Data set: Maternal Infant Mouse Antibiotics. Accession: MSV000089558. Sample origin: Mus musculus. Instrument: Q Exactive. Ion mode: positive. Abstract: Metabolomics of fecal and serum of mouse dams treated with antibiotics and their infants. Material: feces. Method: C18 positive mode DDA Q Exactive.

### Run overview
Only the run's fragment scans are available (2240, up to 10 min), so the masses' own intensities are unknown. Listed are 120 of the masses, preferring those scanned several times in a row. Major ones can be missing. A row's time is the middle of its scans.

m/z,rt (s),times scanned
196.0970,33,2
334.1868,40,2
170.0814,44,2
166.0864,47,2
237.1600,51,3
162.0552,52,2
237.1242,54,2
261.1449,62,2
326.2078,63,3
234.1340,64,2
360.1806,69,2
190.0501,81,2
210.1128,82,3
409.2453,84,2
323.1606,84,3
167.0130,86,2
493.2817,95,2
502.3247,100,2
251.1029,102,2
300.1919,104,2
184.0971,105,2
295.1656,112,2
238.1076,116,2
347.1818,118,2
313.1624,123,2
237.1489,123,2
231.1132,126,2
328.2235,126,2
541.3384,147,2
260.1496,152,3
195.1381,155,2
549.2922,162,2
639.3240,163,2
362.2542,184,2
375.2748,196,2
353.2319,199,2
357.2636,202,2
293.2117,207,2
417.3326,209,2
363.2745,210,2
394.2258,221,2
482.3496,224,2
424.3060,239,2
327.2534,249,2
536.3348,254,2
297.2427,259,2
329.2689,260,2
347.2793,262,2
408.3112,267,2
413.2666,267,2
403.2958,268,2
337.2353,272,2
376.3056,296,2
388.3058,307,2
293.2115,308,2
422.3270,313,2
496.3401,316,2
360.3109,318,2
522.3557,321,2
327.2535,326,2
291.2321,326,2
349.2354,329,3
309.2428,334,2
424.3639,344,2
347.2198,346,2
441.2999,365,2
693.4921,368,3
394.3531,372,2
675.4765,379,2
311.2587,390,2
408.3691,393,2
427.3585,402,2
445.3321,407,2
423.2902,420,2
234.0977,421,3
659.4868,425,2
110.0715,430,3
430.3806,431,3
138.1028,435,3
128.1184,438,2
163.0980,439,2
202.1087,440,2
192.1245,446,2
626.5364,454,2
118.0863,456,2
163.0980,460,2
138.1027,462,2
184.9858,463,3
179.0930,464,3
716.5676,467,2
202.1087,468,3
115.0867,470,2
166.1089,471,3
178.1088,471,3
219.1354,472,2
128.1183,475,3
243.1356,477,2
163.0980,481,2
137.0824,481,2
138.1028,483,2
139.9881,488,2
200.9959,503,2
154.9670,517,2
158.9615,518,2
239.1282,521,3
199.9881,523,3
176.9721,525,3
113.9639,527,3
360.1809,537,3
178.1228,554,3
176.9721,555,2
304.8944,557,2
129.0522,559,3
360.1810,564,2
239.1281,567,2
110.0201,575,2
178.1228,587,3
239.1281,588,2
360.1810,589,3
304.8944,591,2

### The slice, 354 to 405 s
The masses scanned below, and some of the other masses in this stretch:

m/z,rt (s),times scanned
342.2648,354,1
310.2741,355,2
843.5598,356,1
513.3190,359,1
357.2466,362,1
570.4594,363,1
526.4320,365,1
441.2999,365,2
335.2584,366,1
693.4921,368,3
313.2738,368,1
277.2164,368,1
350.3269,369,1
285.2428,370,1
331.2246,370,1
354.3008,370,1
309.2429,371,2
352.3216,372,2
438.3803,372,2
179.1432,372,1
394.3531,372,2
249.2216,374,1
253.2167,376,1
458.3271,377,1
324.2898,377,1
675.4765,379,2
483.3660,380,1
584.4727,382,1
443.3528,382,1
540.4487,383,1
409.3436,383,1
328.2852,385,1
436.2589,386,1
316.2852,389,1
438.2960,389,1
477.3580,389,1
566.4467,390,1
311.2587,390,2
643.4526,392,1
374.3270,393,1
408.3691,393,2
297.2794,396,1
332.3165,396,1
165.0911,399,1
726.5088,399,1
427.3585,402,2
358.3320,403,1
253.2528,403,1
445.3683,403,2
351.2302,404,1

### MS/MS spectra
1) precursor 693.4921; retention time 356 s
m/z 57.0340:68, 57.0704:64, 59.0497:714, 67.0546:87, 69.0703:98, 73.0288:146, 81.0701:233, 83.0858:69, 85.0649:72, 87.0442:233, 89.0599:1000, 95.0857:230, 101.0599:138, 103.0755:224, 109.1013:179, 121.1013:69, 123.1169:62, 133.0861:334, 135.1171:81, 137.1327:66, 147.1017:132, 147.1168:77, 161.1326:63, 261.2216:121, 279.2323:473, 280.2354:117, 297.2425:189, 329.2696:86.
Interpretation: Candidate ion formulas, none certain: C38H70NaO9+ 0.12. By mass alone: 161.1326 C12H17+, 147.1168 C11H15+, 147.1017 C7H15O3+, 137.1327 C10H17+, 123.1169 C9H15+, 109.1013 C8H13+, 103.0755 C5H11O2+, 101.0599 C5H9O2+, 95.0857 C7H11+, 89.0599 C4H9O2+, 87.0442 C4H7O2+, 85.0649 C5H9O+, 83.0858 C6H11+, 81.0701 C6H9+, 73.0288 C3H5O2+, 69.0703 C5H9+, 67.0546 C5H7+, 59.0497 C3H7O+, 57.0704 C4H9+, 57.0340 C3H5O+.

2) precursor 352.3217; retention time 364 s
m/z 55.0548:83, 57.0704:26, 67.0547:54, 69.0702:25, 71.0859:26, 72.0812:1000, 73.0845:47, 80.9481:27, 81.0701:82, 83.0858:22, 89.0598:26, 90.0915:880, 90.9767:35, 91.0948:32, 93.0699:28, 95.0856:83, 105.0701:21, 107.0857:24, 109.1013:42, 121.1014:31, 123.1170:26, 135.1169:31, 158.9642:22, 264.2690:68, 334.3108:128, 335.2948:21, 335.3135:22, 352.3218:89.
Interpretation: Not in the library, but it fragments like FA 18:2 amide of norvaline offset by -27.9949 = -CO. That gives C22H41NO2 ([M+H]+). The link is tentative.
Peaks:
352.3218: C22H42NO2+ precursor
334.3108: C22H40NO+ (H2O lost)
123.1170: C9H15+
109.1013: C8H13+
107.0857: C8H11+
105.0701: C8H9+
95.0856: C7H11+
93.0699: C7H9+
90.0915: C4H12NO+
83.0858: C6H11+
81.0701: C6H9+
72.0812: C4H10N+
71.0859: C5H11+
69.0702: C5H9+
67.0547: C5H7+
57.0704: C4H9+
55.0548: C4H7+

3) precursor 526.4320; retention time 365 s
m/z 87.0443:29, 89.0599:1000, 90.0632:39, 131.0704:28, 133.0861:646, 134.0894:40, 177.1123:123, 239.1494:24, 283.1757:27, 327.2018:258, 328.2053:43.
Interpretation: Ion C27H60NO8+, likely [M+NH4]+ of C27H56O8; structure open. Estimated probability 0.99.
Peaks:
327.2018: C14H31O8+
Possible structures for C27H56O8 [M+NH4]+ (probability):
CCCCCCCCCCCCCOCCOCCOCCOCCOCCOCCOCCO 19%
CCCCCCCCCCCC(C)OCCOCCOCCOCCOCCOCCOCCO (in silico) 10%
other 71%

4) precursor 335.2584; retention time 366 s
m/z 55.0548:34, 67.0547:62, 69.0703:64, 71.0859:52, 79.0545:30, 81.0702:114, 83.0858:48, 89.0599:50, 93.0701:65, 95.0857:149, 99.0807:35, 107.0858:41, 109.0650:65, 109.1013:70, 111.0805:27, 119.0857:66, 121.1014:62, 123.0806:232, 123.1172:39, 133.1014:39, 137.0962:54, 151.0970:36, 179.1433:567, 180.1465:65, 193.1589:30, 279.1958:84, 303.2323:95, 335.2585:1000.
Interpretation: Ion formula C21H35O3+; adduct and structure open. Estimated probability 1.00.
Peaks:
335.2585: C21H35O3+ precursor
303.2323: C20H31O2+ (CH4O lost)
279.1958: C17H27O3+ (C4H8 lost)
193.1589: C13H21O+
179.1433: C12H19O+
137.0962: C9H13O+
123.1172: C9H15+
123.0806: C8H11O+
119.0857: C9H11+
111.0805: C7H11O+
109.1013: C8H13+
109.0650: C7H9O+
107.0858: C8H11+
99.0807: C6H11O+
95.0857: C7H11+
93.0701: C7H9+
83.0858: C6H11+
81.0702: C6H9+
79.0545: C6H7+
71.0859: C5H11+
69.0703: C5H9+
67.0547: C5H7+
55.0548: C4H7+

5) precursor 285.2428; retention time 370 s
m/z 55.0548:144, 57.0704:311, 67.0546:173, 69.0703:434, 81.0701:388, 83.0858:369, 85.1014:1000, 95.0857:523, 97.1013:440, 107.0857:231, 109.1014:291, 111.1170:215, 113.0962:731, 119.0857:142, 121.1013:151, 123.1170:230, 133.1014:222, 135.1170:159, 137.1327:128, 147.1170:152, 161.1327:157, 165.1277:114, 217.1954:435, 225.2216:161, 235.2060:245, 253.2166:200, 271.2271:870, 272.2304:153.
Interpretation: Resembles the [M+H]+ spectrum of Methyl 12-hydroxyoctadecanoate (CCCCCCC(O)CCCCCCCCCCC(=O)OC, m/z 315.2894); the precursor differs by -C2H6. That gives C17H32O3 ([M+H]+). The link is tentative.
Peaks:
235.2060: C16H27O+
217.1954: C16H25+
147.1170: C11H15+
137.1327: C10H17+
123.1170: C9H15+
119.0857: C9H11+
111.1170: C8H15+
109.1014: C8H13+
107.0857: C8H11+
97.1013: C7H13+
95.0857: C7H11+
85.1014: C6H13+
83.0858: C6H11+
81.0701: C6H9+
69.0703: C5H9+
67.0546: C5H7+
57.0704: C4H9+
55.0548: C4H7+

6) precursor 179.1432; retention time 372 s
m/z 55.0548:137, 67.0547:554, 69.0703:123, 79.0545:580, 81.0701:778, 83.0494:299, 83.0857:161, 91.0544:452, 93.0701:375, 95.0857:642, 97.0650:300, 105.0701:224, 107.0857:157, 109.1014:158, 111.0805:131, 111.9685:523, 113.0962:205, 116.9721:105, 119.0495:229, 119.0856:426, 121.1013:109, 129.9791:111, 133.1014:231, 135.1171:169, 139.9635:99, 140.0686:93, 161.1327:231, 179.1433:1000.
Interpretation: Ion formula C12H19O+; adduct and structure open. Estimated probability 1.00.
Peaks:
179.1433: C12H19O+ precursor
161.1327: C12H17+ (H2O lost)
119.0856: C9H11+ (C3H8O lost)
113.0962: C7H13O+ (C5H6 lost)
111.0805: C7H11O+ (C5H8 lost)
109.1014: C8H13+ (C4H6O lost)
107.0857: C8H11+ (C4H8O lost)
105.0701: C8H9+ (C4H10O lost)
97.0650: C6H9O+ (C6H10 lost)
95.0857: C7H11+ (C5H8O lost)
93.0701: C7H9+ (C5H10O lost)
91.0544: C7H7+ (C5H12O lost)
83.0857: C6H11+ (C6H8O lost)
83.0494: C5H7O+ (C7H12 lost)
81.0701: C6H9+ (C6H10O lost)
79.0545: C6H7+
69.0703: C5H9+
67.0547: C5H7+
55.0548: C4H7+

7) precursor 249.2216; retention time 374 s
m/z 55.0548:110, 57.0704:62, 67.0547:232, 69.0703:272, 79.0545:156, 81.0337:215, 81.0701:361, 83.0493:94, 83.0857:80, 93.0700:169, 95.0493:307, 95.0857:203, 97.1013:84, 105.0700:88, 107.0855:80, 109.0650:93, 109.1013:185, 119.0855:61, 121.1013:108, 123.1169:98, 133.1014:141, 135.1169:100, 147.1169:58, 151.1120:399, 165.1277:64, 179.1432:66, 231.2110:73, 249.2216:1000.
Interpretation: Appears at about the same time as scan 5, and the two masses fit one molecule, C17H32O3, as [M+H]+ there and [M+H-2H2O]+ here. The ion is then C17H29O+.
Peaks:
249.2216: C17H29O+ precursor
231.2110: C17H27+ (H2O lost)
179.1432: C12H19O+ (C5H10 lost)
165.1277: C11H17O+ (C6H12 lost)
151.1120: C10H15O+ (C7H14 lost)
147.1169: C11H15+
123.1169: C9H15+
119.0855: C9H11+
109.1013: C8H13+
109.0650: C7H9O+
107.0855: C8H11+
105.0700: C8H9+
97.1013: C7H13+
95.0857: C7H11+
95.0493: C6H7O+
93.0700: C7H9+
83.0857: C6H11+
83.0493: C5H7O+
81.0701: C6H9+
81.0337: C5H5O+
79.0545: C6H7+
69.0703: C5H9+
67.0547: C5H7+
57.0704: C4H9+
55.0548: C4H7+

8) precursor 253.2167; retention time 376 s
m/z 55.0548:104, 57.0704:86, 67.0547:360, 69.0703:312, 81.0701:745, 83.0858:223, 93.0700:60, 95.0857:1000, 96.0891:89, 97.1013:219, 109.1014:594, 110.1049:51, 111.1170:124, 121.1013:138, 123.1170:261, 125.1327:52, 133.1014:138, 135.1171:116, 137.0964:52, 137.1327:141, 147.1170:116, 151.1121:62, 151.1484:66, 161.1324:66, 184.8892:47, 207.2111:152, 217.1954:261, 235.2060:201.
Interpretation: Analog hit: FA 18:2;O | [M+H-H2O]+ | delta -26.0157 | -C2H2. That gives C16H29O2+. The link is tentative.
Peaks:
235.2060: C16H27O+ (H2O lost)
217.1954: C16H25+ (2 H2O lost)
151.1484: C11H19+
151.1121: C10H15O+
137.1327: C10H17+
137.0964: C9H13O+
125.1327: C9H17+
123.1170: C9H15+
111.1170: C8H15+
109.1014: C8H13+
97.1013: C7H13+
95.0857: C7H11+
93.0700: C7H9+
83.0858: C6H11+
81.0701: C6H9+
69.0703: C5H9+
67.0547: C5H7+
57.0704: C4H9+
55.0548: C4H7+

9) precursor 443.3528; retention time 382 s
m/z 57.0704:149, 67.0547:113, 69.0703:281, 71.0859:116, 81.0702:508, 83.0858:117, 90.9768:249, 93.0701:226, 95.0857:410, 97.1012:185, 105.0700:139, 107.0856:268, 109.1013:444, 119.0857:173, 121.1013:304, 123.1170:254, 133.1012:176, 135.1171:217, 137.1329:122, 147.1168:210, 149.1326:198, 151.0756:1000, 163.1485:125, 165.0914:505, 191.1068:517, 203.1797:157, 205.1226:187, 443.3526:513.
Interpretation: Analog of 11-oxo-alpha-amyrin (CC1CCC2(C)CCC3(C)C(=CC(=O)C4C5(C)CCC(O)C(C)(C)C5CCC43C)C2C1C); mass difference +1.9793, +O -CH2. Likely C29H46O3, observed as [M+H]+. Treat the relationship as a lead only.
Peaks:
443.3526: C29H47O3+ precursor
165.0914: C10H13O2+
163.1485: C12H19+
151.0756: C9H11O2+
149.1326: C11H17+
147.1168: C11H15+
137.1329: C10H17+
123.1170: C9H15+
119.0857: C9H11+
109.1013: C8H13+
107.0856: C8H11+
105.0700: C8H9+
95.0857: C7H11+
93.0701: C7H9+
83.0858: C6H11+
81.0702: C6H9+
69.0703: C5H9+
67.0547: C5H7+
57.0704: C4H9+

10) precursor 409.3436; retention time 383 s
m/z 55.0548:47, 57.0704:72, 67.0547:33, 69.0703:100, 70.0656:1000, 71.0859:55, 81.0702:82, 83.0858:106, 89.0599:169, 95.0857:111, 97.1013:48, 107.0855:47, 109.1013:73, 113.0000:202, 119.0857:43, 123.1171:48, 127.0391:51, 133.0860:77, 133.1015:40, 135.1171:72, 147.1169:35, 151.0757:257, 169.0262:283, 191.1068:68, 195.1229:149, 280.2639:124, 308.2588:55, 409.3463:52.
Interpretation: Ion formula probably C24H45N2O3+. Estimated probability 0.68. Class: Carboxylic acids and derivatives.
Peaks:
409.3463: C24H45N2O3+ precursor
308.2588: C19H34NO2+
280.2639: C18H34NO+
191.1068: C12H15O2+
151.0757: C9H11O2+
127.0391: C6H7O3+
123.1171: C9H15+
119.0857: C9H11+
109.1013: C8H13+
107.0855: C8H11+
97.1013: C7H13+
95.0857: C7H11+
83.0858: C6H11+
81.0702: C6H9+
71.0859: C5H11+
70.0656: C4H8N+
69.0703: C5H9+
57.0704: C4H9+
55.0548: C4H7+

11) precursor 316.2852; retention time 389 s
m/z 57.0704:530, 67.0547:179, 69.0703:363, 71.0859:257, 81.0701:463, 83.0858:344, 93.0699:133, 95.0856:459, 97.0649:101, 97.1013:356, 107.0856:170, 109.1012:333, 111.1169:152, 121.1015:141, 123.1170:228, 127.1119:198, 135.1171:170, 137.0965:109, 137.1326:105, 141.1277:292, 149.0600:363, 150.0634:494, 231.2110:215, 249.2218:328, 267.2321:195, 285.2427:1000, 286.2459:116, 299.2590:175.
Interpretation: Ion C18H38NO3+, likely [M+NH4]+ of C18H34O3; structure open. Estimated probability 0.99. Class: Fatty Acyls.
Peaks:
299.2590: C18H35O3+ (NH3 lost)
285.2427: C17H33O3+ (CH5N lost)
267.2321: C17H31O2+
249.2218: C17H29O+
231.2110: C17H27+
141.1277: C9H17O+
137.1326: C10H17+
137.0965: C9H13O+
127.1119: C8H15O+
123.1170: C9H15+
111.1169: C8H15+
109.1012: C8H13+
107.0856: C8H11+
97.1013: C7H13+
97.0649: C6H9O+
95.0856: C7H11+
93.0699: C7H9+
83.0858: C6H11+
81.0701: C6H9+
71.0859: C5H11+
69.0703: C5H9+
67.0547: C5H7+
57.0704: C4H9+

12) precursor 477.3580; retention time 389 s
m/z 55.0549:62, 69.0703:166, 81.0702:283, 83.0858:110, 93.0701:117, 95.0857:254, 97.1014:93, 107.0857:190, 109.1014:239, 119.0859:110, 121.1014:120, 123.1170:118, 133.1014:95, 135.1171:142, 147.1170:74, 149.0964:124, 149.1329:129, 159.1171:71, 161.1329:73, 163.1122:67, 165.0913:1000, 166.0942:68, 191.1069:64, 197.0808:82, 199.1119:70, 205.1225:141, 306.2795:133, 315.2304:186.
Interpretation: Ion formula C29H49O5+; adduct and structure open. Estimated probability 0.98.
Peaks:
205.1225: C13H17O2+
199.1119: C14H15O+
197.0808: C10H13O4+
191.1069: C12H15O2+
165.0913: C10H13O2+
163.1122: C11H15O+
161.1329: C12H17+
159.1171: C12H15+
149.1329: C11H17+
149.0964: C10H13O+
147.1170: C11H15+
123.1170: C9H15+
119.0859: C9H11+
109.1014: C8H13+
107.0857: C8H11+
97.1014: C7H13+
95.0857: C7H11+
93.0701: C7H9+
83.0858: C6H11+
81.0702: C6H9+
69.0703: C5H9+
55.0549: C4H7+

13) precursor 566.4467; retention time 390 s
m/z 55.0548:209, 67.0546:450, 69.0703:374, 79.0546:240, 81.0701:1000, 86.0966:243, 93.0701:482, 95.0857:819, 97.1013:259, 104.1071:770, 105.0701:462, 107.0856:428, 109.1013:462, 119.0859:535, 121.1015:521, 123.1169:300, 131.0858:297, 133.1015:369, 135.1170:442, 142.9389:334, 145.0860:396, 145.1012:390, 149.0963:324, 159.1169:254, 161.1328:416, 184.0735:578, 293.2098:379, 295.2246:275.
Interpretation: By mass alone: 161.1328 C12H17+, 159.1169 C12H15+, 149.0963 C10H13O+, 145.1012 C11H13+, 145.0860 C7H13O3+, 131.0858 C10H11+, 123.1169 C9H15+, 119.0859 C9H11+, 109.1013 C8H13+, 107.0856 C8H11+, 105.0701 C8H9+, 104.1071 C5H14NO+, 97.1013 C7H13+, 95.0857 C7H11+, 93.0701 C7H9+, 86.0966 C5H12N+, 81.0701 C6H9+, 79.0546 C6H7+, 69.0703 C5H9+, 67.0546 C5H7+, 55.0548 C4H7+.

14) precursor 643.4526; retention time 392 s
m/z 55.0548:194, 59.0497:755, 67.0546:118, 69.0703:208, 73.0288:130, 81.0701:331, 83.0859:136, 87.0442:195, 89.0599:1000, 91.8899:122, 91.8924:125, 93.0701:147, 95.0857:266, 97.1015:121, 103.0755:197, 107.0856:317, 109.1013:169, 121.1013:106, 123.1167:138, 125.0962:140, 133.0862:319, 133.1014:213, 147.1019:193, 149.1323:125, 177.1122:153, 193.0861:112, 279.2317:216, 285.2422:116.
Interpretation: Candidate ion formulas, none certain: C34H63N2O9+ 0.15. By mass alone: 149.1323 C11H17+, 147.1019 C7H15O3+, 125.0962 C8H13O+, 123.1167 C9H15+, 109.1013 C8H13+, 107.0856 C8H11+, 103.0755 C5H11O2+, 97.1015 C7H13+, 95.0857 C7H11+, 93.0701 C7H9+, 89.0599 C4H9O2+, 87.0442 C4H7O2+, 83.0859 C6H11+, 81.0701 C6H9+, 73.0288 C3H5O2+, 69.0703 C5H9+, 67.0546 C5H7+, 59.0497 C3H7O+, 55.0548 C4H7+.

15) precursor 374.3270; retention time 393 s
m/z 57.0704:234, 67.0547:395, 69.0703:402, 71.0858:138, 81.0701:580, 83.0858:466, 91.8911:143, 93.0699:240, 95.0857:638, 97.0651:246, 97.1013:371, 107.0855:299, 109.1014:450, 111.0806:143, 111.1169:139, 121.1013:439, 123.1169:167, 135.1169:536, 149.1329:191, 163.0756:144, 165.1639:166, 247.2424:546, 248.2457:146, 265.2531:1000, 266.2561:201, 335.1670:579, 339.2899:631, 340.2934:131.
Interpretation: Tentative: MG 18:1 (C21H40O4, [M+NH4]+).
Peaks:
339.2899: C21H39O3+ (H2O + NH3 lost)
265.2531: C18H33O+
247.2424: C18H31+
165.1639: C12H21+
149.1329: C11H17+
123.1169: C9H15+
111.1169: C8H15+
111.0806: C7H11O+
109.1014: C8H13+
107.0855: C8H11+
97.1013: C7H13+
97.0651: C6H9O+
95.0857: C7H11+
93.0699: C7H9+
83.0858: C6H11+
81.0701: C6H9+
71.0858: C5H11+

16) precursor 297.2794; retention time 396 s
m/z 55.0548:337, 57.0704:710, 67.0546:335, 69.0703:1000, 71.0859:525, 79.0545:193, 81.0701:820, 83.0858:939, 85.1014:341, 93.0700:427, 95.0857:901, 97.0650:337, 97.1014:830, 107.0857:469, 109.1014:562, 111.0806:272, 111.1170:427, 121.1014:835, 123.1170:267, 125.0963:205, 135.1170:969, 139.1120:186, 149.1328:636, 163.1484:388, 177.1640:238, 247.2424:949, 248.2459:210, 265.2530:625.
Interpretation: Ion formula C19H37O2+; adduct and structure open. Estimated probability 1.00. Class: Fatty Acyls.
Peaks:
265.2530: C18H33O+ (CH4O lost)
247.2424: C18H31+
163.1484: C12H19+
149.1328: C11H17+
139.1120: C9H15O+
125.0963: C8H13O+
123.1170: C9H15+
111.1170: C8H15+
111.0806: C7H11O+
109.1014: C8H13+
107.0857: C8H11+
97.1014: C7H13+
97.0650: C6H9O+
95.0857: C7H11+
93.0700: C7H9+
85.1014: C6H13+
83.0858: C6H11+
81.0701: C6H9+
79.0545: C6H7+
71.0859: C5H11+
69.0703: C5H9+
67.0546: C5H7+
57.0704: C4H9+
55.0548: C4H7+

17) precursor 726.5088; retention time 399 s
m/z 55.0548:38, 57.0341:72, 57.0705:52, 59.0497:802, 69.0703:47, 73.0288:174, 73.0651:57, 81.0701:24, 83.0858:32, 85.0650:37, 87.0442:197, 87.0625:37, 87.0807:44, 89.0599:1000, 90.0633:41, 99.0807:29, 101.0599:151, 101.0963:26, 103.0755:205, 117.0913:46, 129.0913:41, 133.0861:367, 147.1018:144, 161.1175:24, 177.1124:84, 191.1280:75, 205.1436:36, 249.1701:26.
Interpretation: Candidate ion formulas, none certain: C40H73NO8P+ 0.36. By mass alone: 147.1018 C7H15O3+, 103.0755 C5H11O2+, 101.0599 C5H9O2+, 89.0599 C4H9O2+, 87.0442 C4H7O2+, 73.0651 C4H9O+, 73.0288 C3H5O2+, 59.0497 C3H7O+.

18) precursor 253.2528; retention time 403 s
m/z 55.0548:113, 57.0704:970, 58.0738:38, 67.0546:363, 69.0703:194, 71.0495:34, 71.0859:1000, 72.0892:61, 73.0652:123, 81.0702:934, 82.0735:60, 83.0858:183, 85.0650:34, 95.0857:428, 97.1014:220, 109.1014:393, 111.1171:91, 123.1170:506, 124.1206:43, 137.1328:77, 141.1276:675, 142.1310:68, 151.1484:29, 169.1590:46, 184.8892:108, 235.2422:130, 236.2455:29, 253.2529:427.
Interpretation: Ion formula C17H33O+; adduct and structure open. Estimated probability 1.00. Class: Fatty Acyls.
Peaks:
253.2529: C17H33O+ precursor
235.2422: C17H31+ (H2O lost)
169.1590: C11H21O+ (C6H12 lost)
141.1276: C9H17O+
137.1328: C10H17+
123.1170: C9H15+
111.1171: C8H15+
109.1014: C8H13+
97.1014: C7H13+
95.0857: C7H11+
83.0858: C6H11+
81.0702: C6H9+
73.0652: C4H9O+
71.0859: C5H11+
69.0703: C5H9+
67.0546: C5H7+
57.0704: C4H9+
55.0548: C4H7+

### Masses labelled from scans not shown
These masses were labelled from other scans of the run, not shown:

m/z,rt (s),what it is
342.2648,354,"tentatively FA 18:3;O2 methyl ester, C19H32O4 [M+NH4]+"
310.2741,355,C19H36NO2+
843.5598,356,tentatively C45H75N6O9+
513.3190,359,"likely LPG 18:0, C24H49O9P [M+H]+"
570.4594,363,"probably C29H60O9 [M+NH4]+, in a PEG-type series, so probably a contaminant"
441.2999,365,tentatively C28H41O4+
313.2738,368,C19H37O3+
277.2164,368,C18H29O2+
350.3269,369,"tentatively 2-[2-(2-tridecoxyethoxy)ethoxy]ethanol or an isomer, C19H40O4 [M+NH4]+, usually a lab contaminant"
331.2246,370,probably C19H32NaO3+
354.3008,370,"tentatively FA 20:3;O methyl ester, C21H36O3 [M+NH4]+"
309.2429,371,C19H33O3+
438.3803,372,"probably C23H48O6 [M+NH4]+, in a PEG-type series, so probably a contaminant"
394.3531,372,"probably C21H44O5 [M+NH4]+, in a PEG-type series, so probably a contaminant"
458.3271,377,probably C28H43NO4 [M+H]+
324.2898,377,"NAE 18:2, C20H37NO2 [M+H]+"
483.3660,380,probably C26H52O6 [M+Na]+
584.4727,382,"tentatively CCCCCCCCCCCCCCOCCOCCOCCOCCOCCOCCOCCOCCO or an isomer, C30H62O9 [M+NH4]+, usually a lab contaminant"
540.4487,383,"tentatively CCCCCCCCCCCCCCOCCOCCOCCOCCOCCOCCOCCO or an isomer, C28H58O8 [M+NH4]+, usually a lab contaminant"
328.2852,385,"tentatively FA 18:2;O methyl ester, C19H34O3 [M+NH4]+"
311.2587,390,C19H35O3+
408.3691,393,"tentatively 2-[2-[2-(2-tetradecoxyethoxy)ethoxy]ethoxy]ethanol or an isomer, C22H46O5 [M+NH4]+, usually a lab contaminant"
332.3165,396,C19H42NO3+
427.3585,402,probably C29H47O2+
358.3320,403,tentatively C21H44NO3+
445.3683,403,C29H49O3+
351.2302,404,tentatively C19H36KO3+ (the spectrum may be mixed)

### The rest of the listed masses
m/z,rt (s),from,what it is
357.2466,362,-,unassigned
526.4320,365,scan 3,"probably C27H56O8 [M+NH4]+, in a PEG-type series, so probably a contaminant"
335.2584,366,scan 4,C21H35O3+
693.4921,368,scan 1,unassigned
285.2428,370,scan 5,probably C17H32O3 [M+H]+
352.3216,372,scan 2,probably C22H41NO2 [M+H]+
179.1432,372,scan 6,C12H19O+
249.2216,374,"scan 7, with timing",probably [M+H-2H2O]+ of the molecule that gives 285.2428 (C17H32O3)
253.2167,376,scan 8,C16H29O2+
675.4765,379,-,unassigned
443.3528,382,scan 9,probably C29H46O3 [M+H]+
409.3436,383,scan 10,tentatively C24H45N2O3+
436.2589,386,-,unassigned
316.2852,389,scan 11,probably C18H34O3 [M+NH4]+
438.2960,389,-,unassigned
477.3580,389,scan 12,C29H49O5+
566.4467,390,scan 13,unassigned
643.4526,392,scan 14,unassigned
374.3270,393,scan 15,"tentatively MG 18:1 or an isomer, C21H40O4 [M+NH4]+"
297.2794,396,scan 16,C19H37O2+
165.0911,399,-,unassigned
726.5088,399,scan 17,unassigned
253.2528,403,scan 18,C17H33O+

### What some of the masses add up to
- At 370 s, 2 masses probably come from one molecule, C17H32O3: 285.2428 [M+H]+ and 249.2216 [M+H-2H2O]+.